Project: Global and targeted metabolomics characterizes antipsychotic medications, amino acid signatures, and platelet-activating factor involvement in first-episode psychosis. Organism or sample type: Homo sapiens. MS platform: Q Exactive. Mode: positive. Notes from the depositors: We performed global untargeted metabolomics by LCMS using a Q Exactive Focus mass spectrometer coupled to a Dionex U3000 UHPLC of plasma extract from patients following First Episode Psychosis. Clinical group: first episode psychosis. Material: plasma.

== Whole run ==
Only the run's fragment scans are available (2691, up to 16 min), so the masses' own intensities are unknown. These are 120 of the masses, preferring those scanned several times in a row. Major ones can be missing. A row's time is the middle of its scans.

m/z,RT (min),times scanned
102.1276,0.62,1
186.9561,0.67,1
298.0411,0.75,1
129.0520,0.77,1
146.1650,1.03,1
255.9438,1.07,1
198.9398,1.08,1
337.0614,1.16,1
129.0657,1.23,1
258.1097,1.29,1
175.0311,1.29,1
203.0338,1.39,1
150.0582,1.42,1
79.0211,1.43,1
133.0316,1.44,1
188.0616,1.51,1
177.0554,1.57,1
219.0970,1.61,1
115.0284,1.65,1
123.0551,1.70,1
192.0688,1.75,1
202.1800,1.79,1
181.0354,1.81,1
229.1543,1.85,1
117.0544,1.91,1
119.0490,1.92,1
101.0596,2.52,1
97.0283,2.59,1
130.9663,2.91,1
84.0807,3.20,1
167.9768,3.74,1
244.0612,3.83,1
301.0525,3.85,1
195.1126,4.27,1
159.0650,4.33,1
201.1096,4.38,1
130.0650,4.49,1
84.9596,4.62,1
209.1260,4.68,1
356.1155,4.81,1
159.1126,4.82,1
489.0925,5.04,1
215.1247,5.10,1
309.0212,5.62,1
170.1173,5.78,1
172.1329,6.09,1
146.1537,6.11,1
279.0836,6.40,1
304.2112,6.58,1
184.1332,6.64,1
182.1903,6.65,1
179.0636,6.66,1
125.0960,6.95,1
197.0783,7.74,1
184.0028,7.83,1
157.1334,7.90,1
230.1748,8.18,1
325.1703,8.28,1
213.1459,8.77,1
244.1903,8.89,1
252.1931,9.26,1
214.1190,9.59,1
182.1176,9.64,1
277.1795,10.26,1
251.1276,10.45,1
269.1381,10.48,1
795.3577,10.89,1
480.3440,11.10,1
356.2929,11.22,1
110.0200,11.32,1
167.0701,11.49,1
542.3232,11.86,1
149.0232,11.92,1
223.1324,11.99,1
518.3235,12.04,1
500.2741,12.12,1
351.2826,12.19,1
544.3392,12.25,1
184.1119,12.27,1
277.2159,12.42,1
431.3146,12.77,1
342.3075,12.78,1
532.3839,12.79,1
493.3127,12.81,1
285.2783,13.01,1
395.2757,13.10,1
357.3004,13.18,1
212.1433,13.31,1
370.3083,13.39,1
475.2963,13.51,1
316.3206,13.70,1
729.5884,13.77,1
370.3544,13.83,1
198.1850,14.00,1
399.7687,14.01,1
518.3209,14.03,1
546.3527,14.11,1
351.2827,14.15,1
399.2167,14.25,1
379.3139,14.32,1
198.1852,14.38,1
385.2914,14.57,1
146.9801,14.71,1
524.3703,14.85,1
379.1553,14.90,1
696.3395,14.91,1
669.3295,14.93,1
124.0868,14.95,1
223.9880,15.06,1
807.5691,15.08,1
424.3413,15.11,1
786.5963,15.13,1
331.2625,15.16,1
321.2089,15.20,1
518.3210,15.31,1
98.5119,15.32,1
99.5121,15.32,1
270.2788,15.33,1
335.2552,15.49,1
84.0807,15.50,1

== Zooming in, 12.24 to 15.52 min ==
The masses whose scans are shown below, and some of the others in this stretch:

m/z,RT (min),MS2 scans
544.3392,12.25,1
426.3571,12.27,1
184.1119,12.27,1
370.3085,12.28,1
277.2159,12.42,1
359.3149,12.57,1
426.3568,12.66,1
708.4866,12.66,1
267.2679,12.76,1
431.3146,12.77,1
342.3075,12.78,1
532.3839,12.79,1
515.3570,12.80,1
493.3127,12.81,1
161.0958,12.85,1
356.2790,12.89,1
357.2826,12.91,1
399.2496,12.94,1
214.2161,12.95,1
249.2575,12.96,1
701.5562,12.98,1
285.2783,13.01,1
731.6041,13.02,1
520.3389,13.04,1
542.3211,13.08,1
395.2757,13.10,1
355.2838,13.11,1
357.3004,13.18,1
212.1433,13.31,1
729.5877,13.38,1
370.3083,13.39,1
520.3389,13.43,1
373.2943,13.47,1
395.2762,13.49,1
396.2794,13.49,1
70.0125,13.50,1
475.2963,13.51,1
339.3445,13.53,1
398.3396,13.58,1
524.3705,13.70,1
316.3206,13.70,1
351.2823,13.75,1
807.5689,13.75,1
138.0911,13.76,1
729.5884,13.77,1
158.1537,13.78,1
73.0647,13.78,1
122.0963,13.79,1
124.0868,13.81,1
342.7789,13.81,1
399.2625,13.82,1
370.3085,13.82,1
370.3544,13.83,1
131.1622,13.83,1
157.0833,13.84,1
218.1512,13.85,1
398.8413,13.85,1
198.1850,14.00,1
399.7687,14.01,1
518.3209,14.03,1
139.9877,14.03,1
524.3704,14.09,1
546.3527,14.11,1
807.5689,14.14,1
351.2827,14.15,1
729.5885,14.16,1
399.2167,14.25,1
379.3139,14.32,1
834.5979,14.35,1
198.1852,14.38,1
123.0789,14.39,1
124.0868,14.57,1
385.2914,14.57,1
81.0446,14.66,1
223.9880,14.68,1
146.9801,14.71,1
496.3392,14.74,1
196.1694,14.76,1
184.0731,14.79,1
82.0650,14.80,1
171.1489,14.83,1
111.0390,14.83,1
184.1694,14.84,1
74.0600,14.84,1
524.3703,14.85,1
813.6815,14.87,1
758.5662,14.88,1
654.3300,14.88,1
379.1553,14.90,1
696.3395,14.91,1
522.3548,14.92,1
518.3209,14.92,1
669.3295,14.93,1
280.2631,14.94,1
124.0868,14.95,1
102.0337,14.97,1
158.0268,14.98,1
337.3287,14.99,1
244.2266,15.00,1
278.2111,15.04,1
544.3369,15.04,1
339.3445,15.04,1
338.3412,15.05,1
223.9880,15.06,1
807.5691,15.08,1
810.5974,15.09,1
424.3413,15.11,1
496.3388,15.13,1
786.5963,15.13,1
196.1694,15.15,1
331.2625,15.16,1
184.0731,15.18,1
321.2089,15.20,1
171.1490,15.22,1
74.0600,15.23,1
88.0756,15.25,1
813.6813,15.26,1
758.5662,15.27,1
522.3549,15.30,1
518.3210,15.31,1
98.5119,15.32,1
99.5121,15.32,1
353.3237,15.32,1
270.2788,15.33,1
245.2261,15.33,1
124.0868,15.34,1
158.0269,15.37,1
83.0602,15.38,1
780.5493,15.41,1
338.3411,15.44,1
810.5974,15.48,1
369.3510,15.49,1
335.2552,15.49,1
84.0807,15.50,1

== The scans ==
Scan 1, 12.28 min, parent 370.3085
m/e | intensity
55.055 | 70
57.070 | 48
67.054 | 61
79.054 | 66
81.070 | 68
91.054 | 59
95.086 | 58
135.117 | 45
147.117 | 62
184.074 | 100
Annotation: Small ions: 147.117 C11H15+, 135.117 C10H15+, 95.086 C7H11+, 91.054 C7H7+, 81.070 C6H9+, 79.054 C6H7+, 67.054 C5H7+, 57.070 C4H9+, 55.055 C4H7+. Often a marker: 91.054 (benzyl or tropylium); isomers are possible.

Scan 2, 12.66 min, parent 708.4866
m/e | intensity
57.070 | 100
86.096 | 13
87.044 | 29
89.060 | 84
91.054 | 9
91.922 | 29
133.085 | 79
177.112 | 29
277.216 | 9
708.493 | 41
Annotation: Tentatively Octoxynol-11, CC(C)(C)CC(C)(C)c1ccc(OCCOCCOCCOCCOCCOCCOCCOCCOCCOCCOCCO)cc1 (C36H66O12, [M+NH4]+). Confidence 0.60.
Peaks:
57.070: C4H9+
87.044: C4H7O2+
89.060: C4H9O2+
91.054: C7H7+
133.085: C6H13O3+
177.112: C8H17O4+
277.216: C18H29O2+
708.493: precursor
Ranked candidates for C36H66O12 [M+NH4]+:
0.60 Octoxynol-11, CC(C)(C)CC(C)(C)c1ccc(OCCOCCOCCOCCOCCOCCOCCOCCOCCOCCOCCO)cc1
0.40 not listed

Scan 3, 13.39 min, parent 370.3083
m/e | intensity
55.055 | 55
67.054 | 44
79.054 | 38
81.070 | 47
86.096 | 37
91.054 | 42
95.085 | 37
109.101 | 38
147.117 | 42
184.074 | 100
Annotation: Small ions: 147.117 C11H15+, 109.101 C8H13+, 95.085 C7H11+, 91.054 C7H7+, 86.096 C5H12N+, 81.070 C6H9+, 79.054 C6H7+, 67.054 C5H7+, 55.055 C4H7+. Often a marker: 91.054 (benzyl or tropylium); isomers are possible.

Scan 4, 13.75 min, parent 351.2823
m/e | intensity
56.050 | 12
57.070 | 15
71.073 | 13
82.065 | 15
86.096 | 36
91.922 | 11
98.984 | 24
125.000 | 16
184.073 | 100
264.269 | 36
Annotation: Small ions: 86.096 C5H12N+, 82.065 C5H8N+, 57.070 C4H9+, 56.050 C3H6N+.

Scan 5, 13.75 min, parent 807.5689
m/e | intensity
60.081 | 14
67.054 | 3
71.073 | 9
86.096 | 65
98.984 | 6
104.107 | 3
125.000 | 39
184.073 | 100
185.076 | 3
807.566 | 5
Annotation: Probably PC 38:6, C46H80NO8P, as [M+H]+. The selected precursor is its M+1 isotope peak. Confidence 0.72.

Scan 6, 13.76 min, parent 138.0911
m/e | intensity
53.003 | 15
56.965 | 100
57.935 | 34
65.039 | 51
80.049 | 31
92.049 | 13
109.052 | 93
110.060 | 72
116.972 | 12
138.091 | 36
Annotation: Ion formula C8H12NO+; adduct and structure open. Confidence 0.98.
Peaks:
53.003: C3HO+ (C5H11N lost)
65.039: C5H5+ (C3H7NO lost)
80.049: C5H6N+ (C3H6O lost)
92.049: C6H6N+ (C2H6O lost)
109.052: C6H7NO+•
110.060: C6H8NO+ (C2H4 lost)
138.091: precursor

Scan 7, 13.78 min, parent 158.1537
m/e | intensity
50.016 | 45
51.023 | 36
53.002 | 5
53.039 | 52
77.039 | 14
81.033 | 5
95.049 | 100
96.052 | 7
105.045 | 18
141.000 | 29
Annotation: No confident match or formula.

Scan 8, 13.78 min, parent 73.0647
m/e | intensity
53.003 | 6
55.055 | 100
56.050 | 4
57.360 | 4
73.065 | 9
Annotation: C4H9O+; most likely C4H8O as [M+H]+. No structure assigned. Confidence 0.97.
Peaks:
55.055: C4H7+ (H2O lost)
73.065: precursor
Ranked candidates for C4H8O [M+H]+:
0.23 Butanone, CCC(C)=O
0.13 2-methylpropanal, CC(C)C=O
0.07 Tetrahydrofuran, C1CCOC1
0.06 3-Buten-1-ol, C=CCCO
0.03 Cyclobutanol, OC1CCC1
0.48 not listed

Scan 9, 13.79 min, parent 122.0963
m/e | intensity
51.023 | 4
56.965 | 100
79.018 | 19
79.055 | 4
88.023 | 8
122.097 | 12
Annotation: Ion formula C8H12N+; adduct and structure open. A better scan would help confirm this. Much of the strong signal is not assigned to this ion.

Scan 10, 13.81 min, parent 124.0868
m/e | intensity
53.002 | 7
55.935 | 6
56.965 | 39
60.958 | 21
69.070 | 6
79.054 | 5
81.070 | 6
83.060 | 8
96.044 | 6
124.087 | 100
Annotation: Ion formula C6H10N3+; adduct and structure open. A better scan would help confirm this.

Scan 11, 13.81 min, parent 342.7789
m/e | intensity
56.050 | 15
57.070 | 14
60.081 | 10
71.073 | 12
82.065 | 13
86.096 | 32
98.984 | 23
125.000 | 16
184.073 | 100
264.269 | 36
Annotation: Small ions: 86.096 C5H12N+, 82.065 C5H8N+, 60.081 C3H10N+, 57.070 C4H9+, 56.050 C3H6N+.

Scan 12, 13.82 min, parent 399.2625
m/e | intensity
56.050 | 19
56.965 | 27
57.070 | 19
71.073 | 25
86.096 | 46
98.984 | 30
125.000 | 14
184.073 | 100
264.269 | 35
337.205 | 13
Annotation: Small ions: 86.096 C5H12N+, 57.070 C4H9+, 56.050 C3H6N+.

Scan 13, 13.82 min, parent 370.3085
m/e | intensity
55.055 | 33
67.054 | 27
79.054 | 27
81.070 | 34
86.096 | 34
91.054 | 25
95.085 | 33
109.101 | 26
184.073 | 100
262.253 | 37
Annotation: Small ions: 109.101 C8H13+, 95.085 C7H11+, 91.054 C7H7+, 86.096 C5H12N+, 81.070 C6H9+, 79.054 C6H7+, 67.054 C5H7+, 55.055 C4H7+. Often a marker: 91.054 (benzyl or tropylium); isomers are possible.

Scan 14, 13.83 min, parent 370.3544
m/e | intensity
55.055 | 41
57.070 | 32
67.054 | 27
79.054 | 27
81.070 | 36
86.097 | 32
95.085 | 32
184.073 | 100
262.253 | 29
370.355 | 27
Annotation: Small ions: 95.085 C7H11+, 86.097 C5H12N+, 81.070 C6H9+, 79.054 C6H7+, 67.054 C5H7+, 57.070 C4H9+, 55.055 C4H7+.

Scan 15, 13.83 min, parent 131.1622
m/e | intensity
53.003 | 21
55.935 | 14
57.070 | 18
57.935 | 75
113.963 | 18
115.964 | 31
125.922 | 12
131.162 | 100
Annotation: Likely inorganic or metal-containing ion. A better scan would help confirm this. Confidence 0.78.

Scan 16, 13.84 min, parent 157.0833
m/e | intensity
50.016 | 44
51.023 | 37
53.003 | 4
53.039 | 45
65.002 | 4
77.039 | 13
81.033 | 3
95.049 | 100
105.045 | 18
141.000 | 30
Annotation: Formula candidates: C6H14NaO3+, score 0.13.

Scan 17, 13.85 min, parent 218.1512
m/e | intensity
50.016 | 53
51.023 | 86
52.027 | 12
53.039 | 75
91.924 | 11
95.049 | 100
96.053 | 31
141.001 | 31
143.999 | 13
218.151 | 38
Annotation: C12H21NNaO+; most likely C12H21NO as [M+Na]+. No structure assigned. Another ion of the same compound would help confirm this. Confidence 0.70.
Peaks:
50.016: C4H2+•
51.023: C4H3+ (C8H18NNaO lost)
53.039: C4H5+ (C8H16NNaO lost)
95.049: C6H7O+ (C6H14NNa lost)
218.151: precursor

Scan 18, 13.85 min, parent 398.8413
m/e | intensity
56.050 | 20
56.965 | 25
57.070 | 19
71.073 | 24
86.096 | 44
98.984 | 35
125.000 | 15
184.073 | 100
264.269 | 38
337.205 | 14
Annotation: Small ions: 86.096 C5H12N+, 57.070 C4H9+, 56.050 C3H6N+.

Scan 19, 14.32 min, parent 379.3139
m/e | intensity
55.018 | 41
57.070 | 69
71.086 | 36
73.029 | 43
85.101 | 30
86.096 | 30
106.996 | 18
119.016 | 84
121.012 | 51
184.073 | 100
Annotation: Small ions: 86.096 C5H12N+, 85.101 C6H13+, 73.029 C3H5O2+, 71.086 C5H11+, 57.070 C4H9+, 55.018 C3H3O+.

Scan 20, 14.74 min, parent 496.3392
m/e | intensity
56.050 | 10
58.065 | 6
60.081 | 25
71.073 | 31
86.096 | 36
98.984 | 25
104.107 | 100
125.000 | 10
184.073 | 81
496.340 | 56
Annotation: lysophosphatidylcholine; LPC 16:0; C24H50NO7P; [M+H]+. Branching and the place of the chain on the backbone are not determined.
Peaks:
56.050: C3H6N+
58.065: C3H8N+
60.081: C3H10N+
86.096: C5H12N+
98.984: H4O4P+
104.107: C5H14NO+
125.000: C2H6O4P+
184.073: C5H15NO4P+
496.340: precursor

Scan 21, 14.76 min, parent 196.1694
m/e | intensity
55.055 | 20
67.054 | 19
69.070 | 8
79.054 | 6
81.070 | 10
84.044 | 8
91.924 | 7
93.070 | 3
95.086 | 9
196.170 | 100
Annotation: C12H22NO+; most likely C12H21NO as [M+H]+. No structure assigned. Confidence 0.74.
Peaks:
55.055: C4H7+ (C8H15NO lost)
67.054: C5H7+ (C7H15NO lost)
69.070: C5H9+ (C7H13NO lost)
79.054: C6H7+ (C6H15NO lost)
81.070: C6H9+ (C6H13NO lost)
84.044: C4H6NO+ (C8H16 lost)
93.070: C7H9+ (C5H13NO lost)
95.086: C7H11+ (C5H11NO lost)
196.170: precursor
Ranked candidates for C12H21NO [M+H]+:
0.16 5-[(E)-oct-1-enyl]pyrrolidin-2-one, CCCCCCC=CC1CCC(=O)N1
0.84 not listed

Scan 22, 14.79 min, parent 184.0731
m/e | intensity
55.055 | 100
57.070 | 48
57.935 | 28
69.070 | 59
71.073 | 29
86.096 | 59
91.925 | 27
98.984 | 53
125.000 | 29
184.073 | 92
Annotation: Ion formula C5H15NO4P+; adduct and structure open. May be an in-source fragment. Confidence 0.98.
Peaks:
55.055: C4H7+
57.070: C4H9+ (CH6NO4P lost)
69.070: C5H9+
86.096: C5H12N+ (H3PO4 lost)
98.984: H4O4P+ (C5H11N lost)
125.000: C2H6O4P+ (C3H9N lost)
184.073: precursor

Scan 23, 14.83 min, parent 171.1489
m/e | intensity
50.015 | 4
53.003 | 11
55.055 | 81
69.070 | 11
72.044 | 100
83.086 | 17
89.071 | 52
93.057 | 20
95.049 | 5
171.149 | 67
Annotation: C9H19N2O+; most likely C9H18N2O as [M+H]+. No structure assigned. Confidence 0.91.
Peaks:
53.003: C3HO+
55.055: C4H7+ (C5H12N2O lost)
69.070: C5H9+ (C4H10N2O lost)
72.044: C3H6NO+ (C6H13N lost)
83.086: C6H11+ (C3H8N2O lost)
89.071: C3H9N2O+ (C6H10 lost)
93.057: C6H7N+•
171.149: precursor
Ranked candidates for C9H18N2O [M+H]+:
0.29 3-Cyclohexyl-1,1-dimethylurea, CN(C)C(=O)NC1CCCCC1
0.03 N,N,4,4,6-pentamethyl-5,6-dihydro-1,3-oxazin-2-amine, CC1CC(C)(C)N=C(N(C)C)O1
0.68 not listed

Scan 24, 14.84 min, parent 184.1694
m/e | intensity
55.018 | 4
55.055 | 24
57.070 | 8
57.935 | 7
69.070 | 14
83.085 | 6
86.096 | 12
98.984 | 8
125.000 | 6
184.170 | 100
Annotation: Ion formula C11H22NO+; adduct and structure open. Confidence 0.99.
Peaks:
55.018: C3H3O+ (C8H19N lost)
55.055: C4H7+ (C7H15NO lost)
57.070: C4H9+ (C7H13NO lost)
69.070: C5H9+ (C6H13NO lost)
83.085: C6H11+ (C5H11NO lost)
86.096: C5H12N+ (C6H10O lost)
184.170: precursor

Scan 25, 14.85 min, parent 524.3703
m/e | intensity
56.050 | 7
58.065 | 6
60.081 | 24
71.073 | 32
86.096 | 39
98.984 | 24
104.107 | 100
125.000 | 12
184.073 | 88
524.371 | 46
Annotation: [M+H]+ of LPC 18:0, C26H54NO7P (rule-based lipid annotation).
Peaks:
56.050: C3H6N+
58.065: C3H8N+
60.081: C3H10N+
86.096: C5H12N+
98.984: H4O4P+
104.107: C5H14NO+
125.000: C2H6O4P+
184.073: C5H15NO4P+
524.371: precursor

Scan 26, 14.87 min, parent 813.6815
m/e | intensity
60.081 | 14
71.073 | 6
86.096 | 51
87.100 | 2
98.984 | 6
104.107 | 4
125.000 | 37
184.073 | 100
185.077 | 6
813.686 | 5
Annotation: Lipid: SM 42:2;O2 (C47H93N2O6P, [M+H]+).
Peaks:
60.081: C3H10N+
86.096: C5H12N+
98.984: H4O4P+
125.000: C2H6O4P+
184.073: C5H15NO4P+
813.686: precursor

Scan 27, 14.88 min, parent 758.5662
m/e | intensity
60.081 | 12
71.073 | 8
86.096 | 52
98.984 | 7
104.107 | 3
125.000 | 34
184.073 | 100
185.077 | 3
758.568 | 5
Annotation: Lipid: PC 34:2 (C42H80NO8P, [M+H]+).
Peaks:
60.081: C3H10N+
86.096: C5H12N+
98.984: H4O4P+
125.000: C2H6O4P+
184.073: C5H15NO4P+
758.568: precursor

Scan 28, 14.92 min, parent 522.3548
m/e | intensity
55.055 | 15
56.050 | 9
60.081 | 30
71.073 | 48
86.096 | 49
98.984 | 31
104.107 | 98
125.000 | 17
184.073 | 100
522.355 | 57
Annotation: [M+H]+ of LPC 18:1, C26H52NO7P (rule-based lipid annotation). Double-bond position and branching are not determined.
Peaks:
55.055: C4H7+
56.050: C3H6N+
60.081: C3H10N+
86.096: C5H12N+
98.984: H4O4P+
104.107: C5H14NO+
125.000: C2H6O4P+
184.073: C5H15NO4P+
522.355: precursor

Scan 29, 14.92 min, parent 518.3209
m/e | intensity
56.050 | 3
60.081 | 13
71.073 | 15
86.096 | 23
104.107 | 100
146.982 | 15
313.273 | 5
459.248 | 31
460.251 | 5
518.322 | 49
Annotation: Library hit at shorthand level: LPC 16:0 | C24H50NO7P | [M+Na]+. Belongs to lysophosphatidylcholine.
Peaks:
60.081: C3H10N+
86.096: C5H12N+
104.107: C5H14NO+
146.982: C2H5NaO4P+
313.273: C19H37O3+
459.248: C21H41NaO7P+ (C3H9N lost)
518.322: precursor

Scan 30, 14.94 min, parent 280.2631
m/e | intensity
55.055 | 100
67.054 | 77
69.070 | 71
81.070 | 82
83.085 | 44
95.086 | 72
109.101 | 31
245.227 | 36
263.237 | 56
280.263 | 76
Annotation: Ion formula C18H34NO+; adduct and structure open. Confidence 1.00. Likely class: Fatty Acyls.
Peaks:
55.055: C4H7+
67.054: C5H7+
69.070: C5H9+
81.070: C6H9+ (C12H25NO lost)
83.085: C6H11+ (C12H23NO lost)
95.086: C7H11+ (C11H23NO lost)
109.101: C8H13+ (C10H21NO lost)
245.227: C18H29+ (H2O + NH3 lost)
263.237: C18H31O+ (NH3 lost)
280.263: precursor

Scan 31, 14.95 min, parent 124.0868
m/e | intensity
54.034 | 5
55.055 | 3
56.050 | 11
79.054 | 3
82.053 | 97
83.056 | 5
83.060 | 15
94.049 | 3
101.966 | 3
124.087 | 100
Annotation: Ion formula C6H10N3+; adduct and structure open. Confidence 0.99.
Peaks:
54.034: C3H4N+ (C3H6N2 lost)
56.050: C3H6N+ (C3H4N2 lost)
83.060: C4H7N2+ (C2H3N lost)
124.087: precursor

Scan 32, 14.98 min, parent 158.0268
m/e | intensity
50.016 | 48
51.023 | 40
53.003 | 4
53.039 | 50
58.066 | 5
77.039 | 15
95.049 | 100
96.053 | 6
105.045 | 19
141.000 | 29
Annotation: C6H7NO2S, seen as [M+H]+. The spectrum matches Benzenesulfonamide, c1cccc(S(=N)(=O)O)c1 (MSI level 2).
Peaks:
50.016: C4H2+•
51.023: C4H3+ (C2H5NO2S lost)
53.039: C4H5+ (C2H3NO2S lost)
77.039: C6H5+ phenyl
95.049: C6H7O+ (HNOS lost)

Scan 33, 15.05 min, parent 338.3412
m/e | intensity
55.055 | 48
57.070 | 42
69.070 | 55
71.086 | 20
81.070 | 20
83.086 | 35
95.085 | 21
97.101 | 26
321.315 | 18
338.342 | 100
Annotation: Level 3: C22H43NO | [M+H]+ | FA 22:1 amide or isomer. Belongs to fatty acid amide.
Peaks:
55.055: C4H7+
57.070: C4H9+
69.070: C5H9+
71.086: C5H11+
81.070: C6H9+
83.086: C6H11+
95.085: C7H11+
97.101: C7H13+
338.342: precursor

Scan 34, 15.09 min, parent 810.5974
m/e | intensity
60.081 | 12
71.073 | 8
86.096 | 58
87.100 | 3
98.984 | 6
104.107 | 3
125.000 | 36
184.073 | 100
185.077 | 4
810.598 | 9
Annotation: phosphatidylcholine; PC 38:4; C46H84NO8P; [M+H]+. Only the total of carbons and double bonds is known.
Peaks:
60.081: C3H10N+
86.096: C5H12N+
98.984: H4O4P+
125.000: C2H6O4P+
184.073: C5H15NO4P+
810.598: precursor

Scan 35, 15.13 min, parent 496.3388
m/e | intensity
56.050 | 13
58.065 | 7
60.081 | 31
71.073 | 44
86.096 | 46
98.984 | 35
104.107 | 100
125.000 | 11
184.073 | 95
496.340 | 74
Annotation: Fragments are those of a lysophosphatidylcholine. Mass fits LPC 16:0, C24H50NO7P, as [M+H]+.
Peaks:
56.050: C3H6N+
58.065: C3H8N+
60.081: C3H10N+
86.096: C5H12N+
98.984: H4O4P+
104.107: C5H14NO+
125.000: C2H6O4P+
184.073: C5H15NO4P+
496.340: precursor

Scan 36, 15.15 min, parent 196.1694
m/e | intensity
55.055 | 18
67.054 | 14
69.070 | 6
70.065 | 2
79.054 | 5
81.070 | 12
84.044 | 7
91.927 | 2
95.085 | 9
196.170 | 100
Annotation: Ion formula C12H22NO+; adduct and structure open. Confidence 1.00.
Peaks:
55.055: C4H7+ (C8H15NO lost)
67.054: C5H7+ (C7H15NO lost)
69.070: C5H9+ (C7H13NO lost)
70.065: C4H8N+ (C8H14O lost)
79.054: C6H7+ (C6H15NO lost)
81.070: C6H9+ (C6H13NO lost)
84.044: C4H6NO+ (C8H16 lost)
95.085: C7H11+ (C5H11NO lost)
196.170: precursor

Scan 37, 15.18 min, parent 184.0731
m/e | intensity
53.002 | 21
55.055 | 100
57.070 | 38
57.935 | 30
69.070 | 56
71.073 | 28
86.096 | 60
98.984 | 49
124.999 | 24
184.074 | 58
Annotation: Ion formula C5H15NO4P+; adduct and structure open. May be an in-source fragment. Confidence 0.98.
Peaks:
53.002: C3HO+
55.055: C4H7+
57.070: C4H9+ (CH6NO4P lost)
69.070: C5H9+
86.096: C5H12N+ (H3PO4 lost)
98.984: H4O4P+ (C5H11N lost)
124.999: C2H6O4P+ (C3H9N lost)
184.074: precursor

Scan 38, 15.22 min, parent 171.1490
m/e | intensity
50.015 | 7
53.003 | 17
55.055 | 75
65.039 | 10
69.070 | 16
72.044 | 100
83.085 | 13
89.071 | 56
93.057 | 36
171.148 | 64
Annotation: C9H19N2O+; most likely C9H18N2O as [M+H]+. No structure assigned. Confidence 0.91.
Peaks:
53.003: C3HO+
55.055: C4H7+ (C5H12N2O lost)
65.039: C5H5+
69.070: C5H9+ (C4H10N2O lost)
72.044: C3H6NO+ (C6H13N lost)
83.085: C6H11+ (C3H8N2O lost)
89.071: C3H9N2O+ (C6H10 lost)
93.057: C6H7N+•
171.148: precursor
Ranked candidates for C9H18N2O [M+H]+:
0.29 3-Cyclohexyl-1,1-dimethylurea, CN(C)C(=O)NC1CCCCC1
0.03 N,N,4,4,6-pentamethyl-5,6-dihydro-1,3-oxazin-2-amine, CC1CC(C)(C)N=C(N(C)C)O1
0.68 not listed

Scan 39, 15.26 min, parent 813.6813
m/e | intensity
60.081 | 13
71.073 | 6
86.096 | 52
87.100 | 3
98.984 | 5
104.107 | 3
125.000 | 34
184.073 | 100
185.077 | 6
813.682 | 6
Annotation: sphingomyelin; SM 42:2;O2; C47H93N2O6P; [M+H]+.
Peaks:
60.081: C3H10N+
86.096: C5H12N+
98.984: H4O4P+
125.000: C2H6O4P+
184.073: C5H15NO4P+
813.682: precursor

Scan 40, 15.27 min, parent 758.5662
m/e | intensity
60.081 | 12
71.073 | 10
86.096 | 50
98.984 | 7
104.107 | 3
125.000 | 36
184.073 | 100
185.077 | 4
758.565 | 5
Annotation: Lipid: PC 34:2 (C42H80NO8P, [M+H]+).
Peaks:
60.081: C3H10N+
86.096: C5H12N+
98.984: H4O4P+
125.000: C2H6O4P+
184.073: C5H15NO4P+
758.565: precursor

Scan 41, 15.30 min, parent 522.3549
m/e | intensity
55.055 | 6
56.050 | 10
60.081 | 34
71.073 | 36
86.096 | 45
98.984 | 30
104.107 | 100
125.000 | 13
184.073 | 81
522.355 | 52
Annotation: Level 3: LPC 18:1 | C26H52NO7P | [M+H]+.
Peaks:
55.055: C4H7+
56.050: C3H6N+
60.081: C3H10N+
86.096: C5H12N+
98.984: H4O4P+
104.107: C5H14NO+
125.000: C2H6O4P+
184.073: C5H15NO4P+
522.355: precursor

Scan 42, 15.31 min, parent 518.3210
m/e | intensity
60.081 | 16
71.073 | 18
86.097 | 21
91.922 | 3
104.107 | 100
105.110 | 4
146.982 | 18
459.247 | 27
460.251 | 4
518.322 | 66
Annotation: C24H50NO7P, seen as [M+Na]+: LPC 16:0.
Peaks:
60.081: C3H10N+
86.097: C5H12N+
104.107: C5H14NO+
146.982: C2H5NaO4P+
459.247: C21H41NaO7P+ (C3H9N lost)
518.322: precursor

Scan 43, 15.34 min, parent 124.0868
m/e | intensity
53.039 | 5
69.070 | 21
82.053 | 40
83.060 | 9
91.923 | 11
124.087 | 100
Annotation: C6H10N3+; most likely C6H9N3 as [M+H]+. No structure assigned. Confidence 0.91.
Peaks:
53.039: C4H5+ (C2H5N3 lost)
69.070: C5H9+ (CHN3 lost)
83.060: C4H7N2+ (C2H3N lost)
124.087: precursor
Ranked candidates for C6H9N3 [M+H]+:
0.15 N-(3H-pyridazin-2-ylmethyl)methanimine, C=NCN1CC=CC=N1
0.06 cyclopropyl-[(Z)-ethylideneamino]cyanamide, CC=NN(C#N)C1CC1
0.06 N'-methyl-N-(1H-pyrrol-2-yl)methanimidamide, CN=CNc1ccc[nH]1
0.04 N-(5-methylpyrazol-1-yl)ethanimine, CC=Nn1nccc1C
0.69 not listed

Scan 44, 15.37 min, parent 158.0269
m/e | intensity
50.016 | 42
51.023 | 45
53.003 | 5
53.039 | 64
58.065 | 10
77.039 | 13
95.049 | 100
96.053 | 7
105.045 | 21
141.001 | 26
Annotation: Neutral formula C6H7NO2S ([M+H]+); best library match Benzenesulfonamide, SMILES N=S(=O)(O)c1ccccc1.
Peaks:
50.016: C4H2+•
51.023: C4H3+ (C2H5NO2S lost)
53.039: C4H5+ (C2H3NO2S lost)
77.039: C6H5+ phenyl
95.049: C6H7O+ (HNOS lost)

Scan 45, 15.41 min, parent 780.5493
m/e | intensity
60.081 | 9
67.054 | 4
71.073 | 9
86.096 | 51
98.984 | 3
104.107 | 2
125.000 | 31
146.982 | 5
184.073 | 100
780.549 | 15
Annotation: Ion formula C44H79NO8P+; adduct and structure open. Confidence 1.00. Likely class: Glycerophospholipids.
Peaks:
60.081: C3H10N+
86.096: C5H12N+
125.000: C2H6O4P+
184.073: C5H15NO4P+
780.549: precursor

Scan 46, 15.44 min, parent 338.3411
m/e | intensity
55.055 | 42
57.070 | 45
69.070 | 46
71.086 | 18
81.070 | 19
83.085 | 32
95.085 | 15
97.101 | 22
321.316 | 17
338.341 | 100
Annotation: Tentative: FA 22:1 amide (C22H43NO, [M+H]+).
Peaks:
55.055: C4H7+
57.070: C4H9+
69.070: C5H9+
71.086: C5H11+
81.070: C6H9+
83.085: C6H11+
95.085: C7H11+
97.101: C7H13+
338.341: precursor

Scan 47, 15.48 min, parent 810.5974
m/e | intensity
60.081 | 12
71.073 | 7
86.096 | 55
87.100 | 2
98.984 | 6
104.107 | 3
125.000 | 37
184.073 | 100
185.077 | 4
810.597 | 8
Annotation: Level 3: PC 38:4 | C46H84NO8P | [M+H]+. Sum composition; the individual chains are not resolved.
Peaks:
60.081: C3H10N+
86.096: C5H12N+
98.984: H4O4P+
125.000: C2H6O4P+
184.073: C5H15NO4P+
810.597: precursor

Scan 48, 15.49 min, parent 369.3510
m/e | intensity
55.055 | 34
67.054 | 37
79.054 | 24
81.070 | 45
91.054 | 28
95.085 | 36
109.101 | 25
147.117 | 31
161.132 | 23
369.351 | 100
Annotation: Ion formula C27H45+; adduct and structure open. Confidence 1.00. Likely class: Steroids and steroid derivatives.
Peaks:
55.055: C4H7+
67.054: C5H7+
79.054: C6H7+
81.070: C6H9+
91.054: C7H7+
95.085: C7H11+
109.101: C8H13+
147.117: C11H15+
161.132: C12H17+
369.351: precursor

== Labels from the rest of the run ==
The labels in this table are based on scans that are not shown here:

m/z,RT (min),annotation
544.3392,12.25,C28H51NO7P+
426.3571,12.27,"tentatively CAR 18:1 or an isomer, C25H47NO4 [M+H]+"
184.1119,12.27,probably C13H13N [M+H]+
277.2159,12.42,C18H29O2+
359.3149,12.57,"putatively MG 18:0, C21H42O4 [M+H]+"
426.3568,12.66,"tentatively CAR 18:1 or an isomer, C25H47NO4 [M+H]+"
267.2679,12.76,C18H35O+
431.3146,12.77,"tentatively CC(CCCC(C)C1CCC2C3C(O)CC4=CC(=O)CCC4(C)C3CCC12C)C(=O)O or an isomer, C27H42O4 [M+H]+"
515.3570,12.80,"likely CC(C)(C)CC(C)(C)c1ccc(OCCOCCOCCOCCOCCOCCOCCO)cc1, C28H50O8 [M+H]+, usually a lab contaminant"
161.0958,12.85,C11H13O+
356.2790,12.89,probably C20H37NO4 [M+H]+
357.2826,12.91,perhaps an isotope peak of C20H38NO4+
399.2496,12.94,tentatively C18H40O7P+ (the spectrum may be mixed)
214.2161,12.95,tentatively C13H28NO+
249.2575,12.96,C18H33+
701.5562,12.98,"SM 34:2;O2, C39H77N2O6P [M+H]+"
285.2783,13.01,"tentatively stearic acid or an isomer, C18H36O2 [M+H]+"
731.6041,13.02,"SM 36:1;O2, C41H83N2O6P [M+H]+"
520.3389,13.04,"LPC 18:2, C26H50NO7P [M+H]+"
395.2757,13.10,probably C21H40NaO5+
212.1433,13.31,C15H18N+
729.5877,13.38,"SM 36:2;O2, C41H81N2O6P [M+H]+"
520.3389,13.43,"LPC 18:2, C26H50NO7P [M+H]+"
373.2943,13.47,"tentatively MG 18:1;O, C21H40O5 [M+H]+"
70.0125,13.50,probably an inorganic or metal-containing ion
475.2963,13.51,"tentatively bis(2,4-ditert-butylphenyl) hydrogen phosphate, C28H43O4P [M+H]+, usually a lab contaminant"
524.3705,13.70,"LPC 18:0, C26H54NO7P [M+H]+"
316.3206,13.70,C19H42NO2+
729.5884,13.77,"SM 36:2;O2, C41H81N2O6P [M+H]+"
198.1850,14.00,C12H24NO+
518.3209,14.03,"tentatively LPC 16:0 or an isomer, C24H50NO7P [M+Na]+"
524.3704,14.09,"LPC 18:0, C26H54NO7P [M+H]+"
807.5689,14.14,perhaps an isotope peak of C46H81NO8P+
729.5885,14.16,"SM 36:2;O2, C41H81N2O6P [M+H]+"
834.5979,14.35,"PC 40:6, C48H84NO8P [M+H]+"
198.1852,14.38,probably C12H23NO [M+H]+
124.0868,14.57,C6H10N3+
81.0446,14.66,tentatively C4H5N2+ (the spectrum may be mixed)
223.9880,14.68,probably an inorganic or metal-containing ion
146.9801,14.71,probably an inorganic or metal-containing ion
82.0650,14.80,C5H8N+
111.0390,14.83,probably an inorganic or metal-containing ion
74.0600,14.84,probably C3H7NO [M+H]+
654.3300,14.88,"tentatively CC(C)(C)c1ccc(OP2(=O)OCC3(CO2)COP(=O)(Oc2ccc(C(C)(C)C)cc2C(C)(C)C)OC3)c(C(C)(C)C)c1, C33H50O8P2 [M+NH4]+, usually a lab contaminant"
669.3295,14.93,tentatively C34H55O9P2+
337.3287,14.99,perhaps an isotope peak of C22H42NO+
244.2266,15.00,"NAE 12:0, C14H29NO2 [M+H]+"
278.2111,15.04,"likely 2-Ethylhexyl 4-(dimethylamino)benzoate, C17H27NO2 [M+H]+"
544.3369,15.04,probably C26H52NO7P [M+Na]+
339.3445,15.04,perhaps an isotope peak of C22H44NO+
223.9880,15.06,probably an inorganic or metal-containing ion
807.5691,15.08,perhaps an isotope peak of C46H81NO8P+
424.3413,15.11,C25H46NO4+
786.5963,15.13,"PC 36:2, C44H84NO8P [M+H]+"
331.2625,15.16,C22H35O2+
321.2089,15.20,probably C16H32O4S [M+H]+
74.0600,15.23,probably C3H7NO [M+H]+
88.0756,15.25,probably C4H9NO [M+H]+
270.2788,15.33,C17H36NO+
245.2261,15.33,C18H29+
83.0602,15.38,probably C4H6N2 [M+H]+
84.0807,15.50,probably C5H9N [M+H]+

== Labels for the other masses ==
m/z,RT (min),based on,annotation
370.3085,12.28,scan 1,unknown
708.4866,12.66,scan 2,"tentatively Octoxynol-11, C36H66O12 [M+NH4]+, usually a lab contaminant"
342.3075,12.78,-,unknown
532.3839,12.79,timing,"probably [M+NH4]+ of the molecule that gives 515.3570 (C28H50O8), usually a lab contaminant"
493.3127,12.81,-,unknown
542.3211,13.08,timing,probably [M+Na]+ of the molecule that gives 520.3389 (LPC 18:2)
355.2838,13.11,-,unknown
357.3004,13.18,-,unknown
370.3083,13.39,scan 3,unknown
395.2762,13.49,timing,probably [M+Na]+ of the molecule that gives 373.2943 (tentatively MG 18:1;O)
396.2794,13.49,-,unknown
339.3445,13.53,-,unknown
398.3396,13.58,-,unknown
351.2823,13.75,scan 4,unknown
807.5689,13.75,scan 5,perhaps an isotope peak of C46H81NO8P+
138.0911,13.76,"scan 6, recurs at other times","C8H12NO+ (perhaps background, or a peak's tail)"
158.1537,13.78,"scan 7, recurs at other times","unknown (perhaps background, or a peak's tail)"
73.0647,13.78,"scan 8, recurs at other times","probably C4H8O [M+H]+ (perhaps background, or a peak's tail)"
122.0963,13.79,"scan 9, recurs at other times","probably C8H12N+ (the spectrum may be mixed) (perhaps background, or a peak's tail)"
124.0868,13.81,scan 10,probably C6H10N3+
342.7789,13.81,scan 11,unknown
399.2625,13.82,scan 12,unknown
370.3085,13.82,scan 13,unknown
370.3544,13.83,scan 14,unknown
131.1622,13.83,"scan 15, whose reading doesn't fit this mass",unknown
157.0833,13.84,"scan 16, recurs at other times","unknown (perhaps background, or a peak's tail)"
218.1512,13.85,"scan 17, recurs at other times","probably C12H21NO [M+Na]+ (perhaps background, or a peak's tail)"
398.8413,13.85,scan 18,unknown
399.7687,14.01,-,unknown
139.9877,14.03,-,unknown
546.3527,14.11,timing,probably [M+Na]+ of the molecule that gives 524.3704 (LPC 18:0)
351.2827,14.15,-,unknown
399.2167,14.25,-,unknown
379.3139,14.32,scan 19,unknown
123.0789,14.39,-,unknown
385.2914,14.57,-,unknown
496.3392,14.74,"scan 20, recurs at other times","LPC 16:0, C24H50NO7P [M+H]+ (perhaps background, or a peak's tail)"
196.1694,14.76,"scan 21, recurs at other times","probably C12H21NO [M+H]+ (perhaps background, or a peak's tail)"
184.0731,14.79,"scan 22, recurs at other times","C5H15NO4P+ (perhaps background, or a peak's tail)"
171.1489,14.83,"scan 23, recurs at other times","probably C9H18N2O [M+H]+ (perhaps background, or a peak's tail)"
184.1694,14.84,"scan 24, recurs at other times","C11H22NO+ (perhaps background, or a peak's tail)"
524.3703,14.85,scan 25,"LPC 18:0, C26H54NO7P [M+H]+"
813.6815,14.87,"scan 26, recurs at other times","SM 42:2;O2, C47H93N2O6P [M+H]+ (perhaps background, or a peak's tail)"
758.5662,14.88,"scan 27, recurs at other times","PC 34:2, C42H80NO8P [M+H]+ (perhaps background, or a peak's tail)"
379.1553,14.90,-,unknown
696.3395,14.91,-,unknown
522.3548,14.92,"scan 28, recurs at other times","LPC 18:1, C26H52NO7P [M+H]+ (perhaps background, or a peak's tail)"
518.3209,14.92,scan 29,"putatively LPC 16:0, C24H50NO7P [M+Na]+"
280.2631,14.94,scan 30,C18H34NO+
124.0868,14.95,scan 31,C6H10N3+
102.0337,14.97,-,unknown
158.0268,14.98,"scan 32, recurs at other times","putatively Benzenesulfonamide, C6H7NO2S [M+H]+ (perhaps background, or a peak's tail)"
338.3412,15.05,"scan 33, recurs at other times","tentatively FA 22:1 amide or an isomer, C22H43NO [M+H]+, usually a lab contaminant (perhaps background, or a peak's tail)"
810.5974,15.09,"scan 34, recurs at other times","PC 38:4, C46H84NO8P [M+H]+ (perhaps background, or a peak's tail)"
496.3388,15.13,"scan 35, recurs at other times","LPC 16:0, C24H50NO7P [M+H]+ (perhaps background, or a peak's tail)"
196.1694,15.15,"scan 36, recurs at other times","C12H22NO+ (perhaps background, or a peak's tail)"
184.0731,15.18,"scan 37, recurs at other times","C5H15NO4P+ (perhaps background, or a peak's tail)"
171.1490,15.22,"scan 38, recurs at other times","probably C9H18N2O [M+H]+ (perhaps background, or a peak's tail)"
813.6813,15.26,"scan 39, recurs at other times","SM 42:2;O2, C47H93N2O6P [M+H]+ (perhaps background, or a peak's tail)"
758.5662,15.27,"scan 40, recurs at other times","PC 34:2, C42H80NO8P [M+H]+ (perhaps background, or a peak's tail)"
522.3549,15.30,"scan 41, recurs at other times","LPC 18:1, C26H52NO7P [M+H]+ (perhaps background, or a peak's tail)"
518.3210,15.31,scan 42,"putatively LPC 16:0, C24H50NO7P [M+Na]+"
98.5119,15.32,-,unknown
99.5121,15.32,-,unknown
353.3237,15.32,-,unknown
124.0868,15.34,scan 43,probably C6H9N3 [M+H]+
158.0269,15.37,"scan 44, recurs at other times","putatively Benzenesulfonamide, C6H7NO2S [M+H]+ (perhaps background, or a peak's tail)"
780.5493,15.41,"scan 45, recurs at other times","C44H79NO8P+ (perhaps background, or a peak's tail)"
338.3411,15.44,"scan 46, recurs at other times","tentatively FA 22:1 amide or an isomer, C22H43NO [M+H]+, usually a lab contaminant (perhaps background, or a peak's tail)"
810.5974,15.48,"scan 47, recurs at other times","PC 38:4, C46H84NO8P [M+H]+ (perhaps background, or a peak's tail)"
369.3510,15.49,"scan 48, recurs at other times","C27H45+ (perhaps background, or a peak's tail)"
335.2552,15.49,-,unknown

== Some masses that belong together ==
- At 12.80 min, 2 masses probably come from one molecule, likely CC(C)(C)CC(C)(C)c1ccc(OCCOCCOCCOCCOCCOCCOCCO)cc1 (C28H50O8), usually a lab contaminant: 515.3570 [M+H]+ and 532.3839 [M+NH4]+.
- At 13.04 min, 2 masses probably come from one molecule, LPC 18:2 (C26H50NO7P): 520.3389 [M+H]+ and 542.3211 [M+Na]+.
- At 13.47 min, 2 masses probably come from one molecule, tentatively MG 18:1;O (C21H40O5): 373.2943 [M+H]+ and 395.2762 [M+Na]+.
- At 14.09 min, 2 masses probably come from one molecule, LPC 18:0 (C26H54NO7P): 524.3704 [M+H]+ and 546.3527 [M+Na]+.